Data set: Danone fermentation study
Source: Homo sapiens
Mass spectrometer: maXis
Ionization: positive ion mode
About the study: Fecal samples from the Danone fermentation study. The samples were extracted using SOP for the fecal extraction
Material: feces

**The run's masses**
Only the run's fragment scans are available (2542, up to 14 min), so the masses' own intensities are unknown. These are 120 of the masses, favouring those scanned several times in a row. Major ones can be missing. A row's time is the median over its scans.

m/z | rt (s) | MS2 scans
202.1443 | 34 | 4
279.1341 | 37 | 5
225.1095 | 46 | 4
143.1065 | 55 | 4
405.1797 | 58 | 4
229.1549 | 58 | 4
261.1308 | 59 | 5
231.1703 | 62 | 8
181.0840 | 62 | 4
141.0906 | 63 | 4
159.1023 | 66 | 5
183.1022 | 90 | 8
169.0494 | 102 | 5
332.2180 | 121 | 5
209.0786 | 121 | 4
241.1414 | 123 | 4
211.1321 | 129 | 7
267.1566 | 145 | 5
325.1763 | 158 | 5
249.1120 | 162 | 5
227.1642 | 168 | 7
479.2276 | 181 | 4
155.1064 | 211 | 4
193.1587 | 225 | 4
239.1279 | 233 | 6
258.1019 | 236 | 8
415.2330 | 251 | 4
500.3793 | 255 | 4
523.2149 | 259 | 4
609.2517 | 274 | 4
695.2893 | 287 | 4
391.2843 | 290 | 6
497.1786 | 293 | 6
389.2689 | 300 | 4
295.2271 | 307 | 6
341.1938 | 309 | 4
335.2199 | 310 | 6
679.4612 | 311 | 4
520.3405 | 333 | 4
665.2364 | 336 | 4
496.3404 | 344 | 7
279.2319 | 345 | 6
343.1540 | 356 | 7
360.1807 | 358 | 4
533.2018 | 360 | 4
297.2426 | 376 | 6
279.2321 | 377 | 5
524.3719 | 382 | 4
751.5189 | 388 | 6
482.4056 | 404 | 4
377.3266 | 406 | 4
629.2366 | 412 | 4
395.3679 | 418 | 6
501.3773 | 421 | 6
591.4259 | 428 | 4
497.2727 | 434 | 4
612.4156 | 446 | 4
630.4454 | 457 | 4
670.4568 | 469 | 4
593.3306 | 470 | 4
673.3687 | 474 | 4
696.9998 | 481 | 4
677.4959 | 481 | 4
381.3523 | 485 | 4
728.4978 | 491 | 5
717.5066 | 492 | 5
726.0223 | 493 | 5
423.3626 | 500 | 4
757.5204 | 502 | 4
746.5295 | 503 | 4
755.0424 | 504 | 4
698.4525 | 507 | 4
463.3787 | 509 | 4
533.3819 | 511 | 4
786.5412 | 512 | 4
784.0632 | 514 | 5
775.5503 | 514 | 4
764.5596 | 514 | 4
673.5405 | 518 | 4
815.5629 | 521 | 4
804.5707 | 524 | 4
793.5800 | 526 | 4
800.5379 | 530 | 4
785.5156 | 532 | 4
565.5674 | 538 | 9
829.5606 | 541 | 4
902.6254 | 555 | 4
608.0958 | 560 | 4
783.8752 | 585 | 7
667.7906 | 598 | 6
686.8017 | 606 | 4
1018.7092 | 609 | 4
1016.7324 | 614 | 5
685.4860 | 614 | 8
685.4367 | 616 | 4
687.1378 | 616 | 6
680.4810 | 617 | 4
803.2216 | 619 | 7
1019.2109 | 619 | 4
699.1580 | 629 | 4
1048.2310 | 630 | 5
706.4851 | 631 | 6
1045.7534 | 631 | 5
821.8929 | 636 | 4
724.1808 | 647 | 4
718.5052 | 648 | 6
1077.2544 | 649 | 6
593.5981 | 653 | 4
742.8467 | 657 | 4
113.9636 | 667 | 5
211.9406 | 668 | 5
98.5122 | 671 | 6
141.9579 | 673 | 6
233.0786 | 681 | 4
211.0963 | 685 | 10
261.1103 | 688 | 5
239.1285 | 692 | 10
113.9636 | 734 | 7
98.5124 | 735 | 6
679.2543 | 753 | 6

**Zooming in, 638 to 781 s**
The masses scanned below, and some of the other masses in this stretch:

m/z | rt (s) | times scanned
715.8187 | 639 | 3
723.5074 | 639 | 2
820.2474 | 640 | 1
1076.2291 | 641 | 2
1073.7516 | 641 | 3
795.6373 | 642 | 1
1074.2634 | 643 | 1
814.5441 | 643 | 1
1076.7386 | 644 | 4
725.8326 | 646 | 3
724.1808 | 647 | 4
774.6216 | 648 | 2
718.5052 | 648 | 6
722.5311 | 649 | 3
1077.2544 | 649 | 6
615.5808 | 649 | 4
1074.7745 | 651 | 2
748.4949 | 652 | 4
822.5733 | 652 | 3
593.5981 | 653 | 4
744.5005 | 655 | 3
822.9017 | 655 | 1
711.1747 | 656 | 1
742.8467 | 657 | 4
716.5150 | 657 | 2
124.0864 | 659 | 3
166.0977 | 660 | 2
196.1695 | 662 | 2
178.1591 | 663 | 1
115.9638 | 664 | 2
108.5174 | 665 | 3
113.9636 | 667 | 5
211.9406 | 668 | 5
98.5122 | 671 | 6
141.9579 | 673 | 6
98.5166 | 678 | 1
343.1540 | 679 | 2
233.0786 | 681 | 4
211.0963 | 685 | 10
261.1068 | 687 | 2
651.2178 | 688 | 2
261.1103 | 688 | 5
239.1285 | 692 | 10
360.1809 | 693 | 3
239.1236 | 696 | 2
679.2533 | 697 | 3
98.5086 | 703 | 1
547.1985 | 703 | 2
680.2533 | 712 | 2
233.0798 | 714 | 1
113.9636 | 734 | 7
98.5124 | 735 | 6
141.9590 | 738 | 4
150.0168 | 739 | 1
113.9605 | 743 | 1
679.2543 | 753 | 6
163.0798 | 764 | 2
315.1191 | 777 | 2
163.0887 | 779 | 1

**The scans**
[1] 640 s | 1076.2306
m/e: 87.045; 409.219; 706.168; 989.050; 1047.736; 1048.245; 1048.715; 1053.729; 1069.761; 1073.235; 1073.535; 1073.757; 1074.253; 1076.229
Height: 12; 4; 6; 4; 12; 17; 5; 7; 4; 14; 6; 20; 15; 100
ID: Small ions: 87.045 C4H7O2+.

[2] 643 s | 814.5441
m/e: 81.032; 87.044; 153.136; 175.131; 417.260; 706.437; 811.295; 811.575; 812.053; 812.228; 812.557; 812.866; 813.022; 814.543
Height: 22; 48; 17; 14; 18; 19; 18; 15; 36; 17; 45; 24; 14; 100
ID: Small ions: 87.044 C4H7O2+.

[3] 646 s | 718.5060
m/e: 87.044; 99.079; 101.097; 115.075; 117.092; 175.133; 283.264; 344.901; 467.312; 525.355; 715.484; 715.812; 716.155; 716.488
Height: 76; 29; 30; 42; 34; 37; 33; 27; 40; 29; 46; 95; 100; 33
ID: Small ions: 117.092 C6H13O2+, 87.044 C4H7O2+.

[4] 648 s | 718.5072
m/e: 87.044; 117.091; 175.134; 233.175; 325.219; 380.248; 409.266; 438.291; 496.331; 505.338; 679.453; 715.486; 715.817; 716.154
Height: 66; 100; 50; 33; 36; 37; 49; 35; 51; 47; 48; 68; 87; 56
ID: Small ions: 117.091 C6H13O2+, 87.044 C4H7O2+.

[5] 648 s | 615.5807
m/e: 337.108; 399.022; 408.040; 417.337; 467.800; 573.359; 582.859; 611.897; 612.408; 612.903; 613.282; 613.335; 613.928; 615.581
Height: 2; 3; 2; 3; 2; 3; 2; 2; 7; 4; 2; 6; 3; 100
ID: Tentative composition C38H76N2NaO2+. This ion alone may not settle the call.

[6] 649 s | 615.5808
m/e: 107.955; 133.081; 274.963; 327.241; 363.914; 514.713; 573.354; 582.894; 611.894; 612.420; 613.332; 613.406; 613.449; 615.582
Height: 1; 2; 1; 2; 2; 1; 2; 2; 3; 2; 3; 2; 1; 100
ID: Tentative composition C38H76N2NaO2+. This ion alone may not settle the call.

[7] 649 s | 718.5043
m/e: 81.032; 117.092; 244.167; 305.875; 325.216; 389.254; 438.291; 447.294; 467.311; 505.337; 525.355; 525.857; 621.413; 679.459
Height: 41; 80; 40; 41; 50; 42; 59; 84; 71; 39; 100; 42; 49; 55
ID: Unassigned.

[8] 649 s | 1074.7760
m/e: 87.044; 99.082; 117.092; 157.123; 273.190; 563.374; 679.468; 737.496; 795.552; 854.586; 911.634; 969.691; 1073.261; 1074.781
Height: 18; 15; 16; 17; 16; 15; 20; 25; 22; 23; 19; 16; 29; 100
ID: Small ions: 157.123 C9H17O2+, 87.044 C4H7O2+.

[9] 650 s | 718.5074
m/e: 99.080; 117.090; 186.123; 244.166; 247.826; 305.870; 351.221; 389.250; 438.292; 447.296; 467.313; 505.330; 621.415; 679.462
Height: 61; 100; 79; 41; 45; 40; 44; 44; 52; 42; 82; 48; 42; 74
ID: Small ions: 99.080 C6H11O+.

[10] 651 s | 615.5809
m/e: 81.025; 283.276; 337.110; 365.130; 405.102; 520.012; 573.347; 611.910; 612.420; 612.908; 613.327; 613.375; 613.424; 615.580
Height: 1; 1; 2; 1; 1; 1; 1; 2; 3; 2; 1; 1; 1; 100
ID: Tentative composition C38H76N2NaO2+. This ion alone may not settle the call.

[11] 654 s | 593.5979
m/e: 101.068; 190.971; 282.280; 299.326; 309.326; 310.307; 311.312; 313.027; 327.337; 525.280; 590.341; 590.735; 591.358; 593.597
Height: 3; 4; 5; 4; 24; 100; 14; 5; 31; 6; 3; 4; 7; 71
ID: The ion is C38H77N2O2+. A better scan would help confirm this.

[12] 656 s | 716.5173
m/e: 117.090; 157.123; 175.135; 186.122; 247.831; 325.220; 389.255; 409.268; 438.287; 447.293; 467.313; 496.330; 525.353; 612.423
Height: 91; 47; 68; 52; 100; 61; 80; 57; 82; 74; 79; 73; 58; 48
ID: Unknown.

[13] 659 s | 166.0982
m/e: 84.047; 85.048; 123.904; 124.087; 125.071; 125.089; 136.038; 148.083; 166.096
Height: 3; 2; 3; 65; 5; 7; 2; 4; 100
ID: Tentative composition C8H12N3O+. A better scan would help confirm this.
Peak assignments: 124.087: C6H10N3+ (C2H2O lost) | 125.071: C6H9N2O+ (C2H3N lost) | 166.096: C8H12N3O+ precursor
Ranked candidates for C8H11N3O [M+H]+: CC(=O)Nc1cnc(C)nc1C (in silico) (0.05) | N-(2,5-dimethylpyrimidin-4-yl)acetamide, CC(=O)Nc1nc(C)ncc1C (in silico) (0.04) | N-(4,6-dimethylpyrimidin-2-yl)acetamide, CC(=O)Nc1nc(C)cc(C)n1 (0.04) | 1-(4,6-dimethyl-1,3,5-triazin-2-yl)propan-2-one, CC(=O)Cc1nc(C)nc(C)n1 (0.04) | not listed (0.83)

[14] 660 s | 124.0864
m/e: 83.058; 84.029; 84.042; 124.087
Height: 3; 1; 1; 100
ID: The ion is C6H10N3+. A better scan would help confirm this.

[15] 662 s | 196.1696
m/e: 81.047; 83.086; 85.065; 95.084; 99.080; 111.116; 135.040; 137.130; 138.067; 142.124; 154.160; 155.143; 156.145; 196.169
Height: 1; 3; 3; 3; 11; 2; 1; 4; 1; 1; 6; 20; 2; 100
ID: The ion is C12H22NO+. A better scan would help confirm this.
Peak assignments: 83.086: C6H11+ (C6H11NO lost) | 85.065: C5H9O+ (C7H13N lost) | 99.080: C6H11O+ (C6H11N lost) | 155.143: C10H19O+ (C2H3N lost) | 196.169: C12H22NO+ precursor

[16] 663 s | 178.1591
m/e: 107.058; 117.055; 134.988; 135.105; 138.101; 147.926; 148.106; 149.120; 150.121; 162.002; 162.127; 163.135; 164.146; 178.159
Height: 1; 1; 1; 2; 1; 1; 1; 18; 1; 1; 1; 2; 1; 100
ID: C12H20N+; most likely C12H19N as [M+H]+. No structure assigned.
Peak assignments: 135.105: C9H13N+• | 149.120: C10H15N+• | 162.127: C11H16N+ (CH4 lost) | 178.159: C12H20N+ precursor
Ranked candidates for C12H19N [M+H]+: 4-methyl-2,6-dipropylpyridine, CCCc1cc(C)cc(CCC)n1 (0.34) | 2-methyl-4,6-dipropylpyridine, CCCc1cc(C)nc(CCC)c1 (0.07) | 5-ethyl-N-methyl-2-propan-2-ylaniline, CCc1ccc(C(C)C)c(NC)c1 (0.04) | not listed (0.55)

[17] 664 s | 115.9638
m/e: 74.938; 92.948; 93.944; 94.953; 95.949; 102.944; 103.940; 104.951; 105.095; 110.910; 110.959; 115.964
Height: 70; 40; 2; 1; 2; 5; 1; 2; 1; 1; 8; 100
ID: Reads as inorganic or metal-containing ion.

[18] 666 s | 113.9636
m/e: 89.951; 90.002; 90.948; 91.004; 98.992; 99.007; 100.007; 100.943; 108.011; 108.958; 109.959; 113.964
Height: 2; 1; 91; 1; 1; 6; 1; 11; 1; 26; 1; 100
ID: Reads as inorganic or metal-containing ion.

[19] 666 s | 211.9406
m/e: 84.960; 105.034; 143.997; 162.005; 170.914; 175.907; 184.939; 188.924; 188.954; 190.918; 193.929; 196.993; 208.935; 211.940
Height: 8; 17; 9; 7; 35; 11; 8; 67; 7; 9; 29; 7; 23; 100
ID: Reads as inorganic or metal-containing ion.

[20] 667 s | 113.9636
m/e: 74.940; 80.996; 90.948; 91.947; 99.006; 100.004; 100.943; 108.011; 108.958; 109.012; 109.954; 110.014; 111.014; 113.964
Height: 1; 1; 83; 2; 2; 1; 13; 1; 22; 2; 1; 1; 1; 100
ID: Reads as inorganic or metal-containing ion.

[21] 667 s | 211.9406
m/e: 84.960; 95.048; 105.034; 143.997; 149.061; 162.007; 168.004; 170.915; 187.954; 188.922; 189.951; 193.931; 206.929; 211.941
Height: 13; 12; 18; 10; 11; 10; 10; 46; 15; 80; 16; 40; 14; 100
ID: Reads as inorganic or metal-containing ion.

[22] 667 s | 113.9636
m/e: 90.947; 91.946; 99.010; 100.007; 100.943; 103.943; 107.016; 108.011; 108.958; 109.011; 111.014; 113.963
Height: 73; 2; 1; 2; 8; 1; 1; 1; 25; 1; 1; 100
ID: Reads as inorganic or metal-containing ion.

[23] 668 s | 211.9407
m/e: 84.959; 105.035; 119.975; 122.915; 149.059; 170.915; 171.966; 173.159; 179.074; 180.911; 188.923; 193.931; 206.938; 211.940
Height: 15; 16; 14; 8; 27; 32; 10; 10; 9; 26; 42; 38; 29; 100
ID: Reads as inorganic or metal-containing ion.

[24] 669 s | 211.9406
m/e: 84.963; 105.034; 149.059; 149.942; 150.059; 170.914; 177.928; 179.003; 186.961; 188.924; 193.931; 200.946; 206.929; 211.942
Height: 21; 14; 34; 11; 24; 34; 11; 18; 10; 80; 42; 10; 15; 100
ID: Reads as inorganic or metal-containing ion.

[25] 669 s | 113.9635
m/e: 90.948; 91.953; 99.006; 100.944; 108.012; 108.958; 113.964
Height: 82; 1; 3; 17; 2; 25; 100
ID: Reads as inorganic or metal-containing ion.

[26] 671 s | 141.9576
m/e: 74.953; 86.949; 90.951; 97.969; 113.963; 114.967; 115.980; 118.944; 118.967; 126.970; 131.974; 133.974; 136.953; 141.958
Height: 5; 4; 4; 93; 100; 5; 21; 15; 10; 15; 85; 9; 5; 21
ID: Reads as inorganic or metal-containing ion.

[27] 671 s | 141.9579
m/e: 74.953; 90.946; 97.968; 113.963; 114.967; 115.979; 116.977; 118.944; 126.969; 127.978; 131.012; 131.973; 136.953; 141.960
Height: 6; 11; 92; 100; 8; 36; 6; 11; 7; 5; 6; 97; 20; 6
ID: Reads as inorganic or metal-containing ion.

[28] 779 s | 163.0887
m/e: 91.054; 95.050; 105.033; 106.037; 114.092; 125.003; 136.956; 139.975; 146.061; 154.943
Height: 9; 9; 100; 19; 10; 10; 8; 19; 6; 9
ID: Small ions: 114.092 C6H12NO+.

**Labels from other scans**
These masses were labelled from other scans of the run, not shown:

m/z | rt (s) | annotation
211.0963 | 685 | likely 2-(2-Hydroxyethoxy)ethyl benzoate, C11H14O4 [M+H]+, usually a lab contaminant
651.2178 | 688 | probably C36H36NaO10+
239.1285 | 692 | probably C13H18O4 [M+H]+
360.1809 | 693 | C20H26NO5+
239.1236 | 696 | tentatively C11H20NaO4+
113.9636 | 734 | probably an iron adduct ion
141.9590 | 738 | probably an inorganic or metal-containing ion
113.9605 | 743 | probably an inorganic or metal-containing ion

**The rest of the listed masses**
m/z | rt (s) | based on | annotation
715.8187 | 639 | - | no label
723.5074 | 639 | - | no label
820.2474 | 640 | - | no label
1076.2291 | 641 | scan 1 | no label
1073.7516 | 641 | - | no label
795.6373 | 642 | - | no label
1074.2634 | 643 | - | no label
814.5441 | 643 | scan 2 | no label
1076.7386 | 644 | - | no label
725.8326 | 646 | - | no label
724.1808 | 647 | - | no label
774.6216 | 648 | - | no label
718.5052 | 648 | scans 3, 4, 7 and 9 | no label
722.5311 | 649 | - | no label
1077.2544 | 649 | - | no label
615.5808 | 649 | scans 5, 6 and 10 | tentatively C38H76N2NaO2+
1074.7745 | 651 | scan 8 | no label
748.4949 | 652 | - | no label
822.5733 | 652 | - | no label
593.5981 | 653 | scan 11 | probably C38H77N2O2+
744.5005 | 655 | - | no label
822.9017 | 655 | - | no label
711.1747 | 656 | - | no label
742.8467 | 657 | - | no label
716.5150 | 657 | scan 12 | no label
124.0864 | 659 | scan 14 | probably C6H10N3+
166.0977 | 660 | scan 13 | tentatively C8H12N3O+
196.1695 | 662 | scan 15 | probably C12H22NO+
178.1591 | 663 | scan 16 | probably C12H19N [M+H]+
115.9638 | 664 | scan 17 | probably an inorganic or metal-containing ion
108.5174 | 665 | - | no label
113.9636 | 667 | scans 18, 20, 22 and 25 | probably an inorganic or metal-containing ion
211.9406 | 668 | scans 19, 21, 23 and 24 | probably an inorganic or metal-containing ion
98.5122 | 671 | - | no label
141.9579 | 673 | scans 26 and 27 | probably an inorganic or metal-containing ion
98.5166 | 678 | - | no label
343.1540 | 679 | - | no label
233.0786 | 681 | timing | probably [M+Na]+ of the molecule that gives 211.0963 (likely 2-(2-Hydroxyethoxy)ethyl benzoate), usually a lab contaminant
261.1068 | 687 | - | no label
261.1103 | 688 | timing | probably [M+Na]+ of the molecule that gives 239.1285 (C13H18O4)
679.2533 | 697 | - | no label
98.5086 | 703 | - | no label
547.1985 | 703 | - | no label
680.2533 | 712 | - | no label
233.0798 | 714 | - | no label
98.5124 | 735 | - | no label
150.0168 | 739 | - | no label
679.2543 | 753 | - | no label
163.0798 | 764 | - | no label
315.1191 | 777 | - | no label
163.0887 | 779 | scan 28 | no label

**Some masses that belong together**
- At 685 s, 2 masses probably come from one molecule, likely 2-(2-Hydroxyethoxy)ethyl benzoate (C11H14O4), usually a lab contaminant: 211.0963 [M+H]+ and 233.0786 [M+Na]+.
- At 692 s, 2 masses probably come from one molecule, C13H18O4: 239.1285 [M+H]+ and 261.1103 [M+Na]+.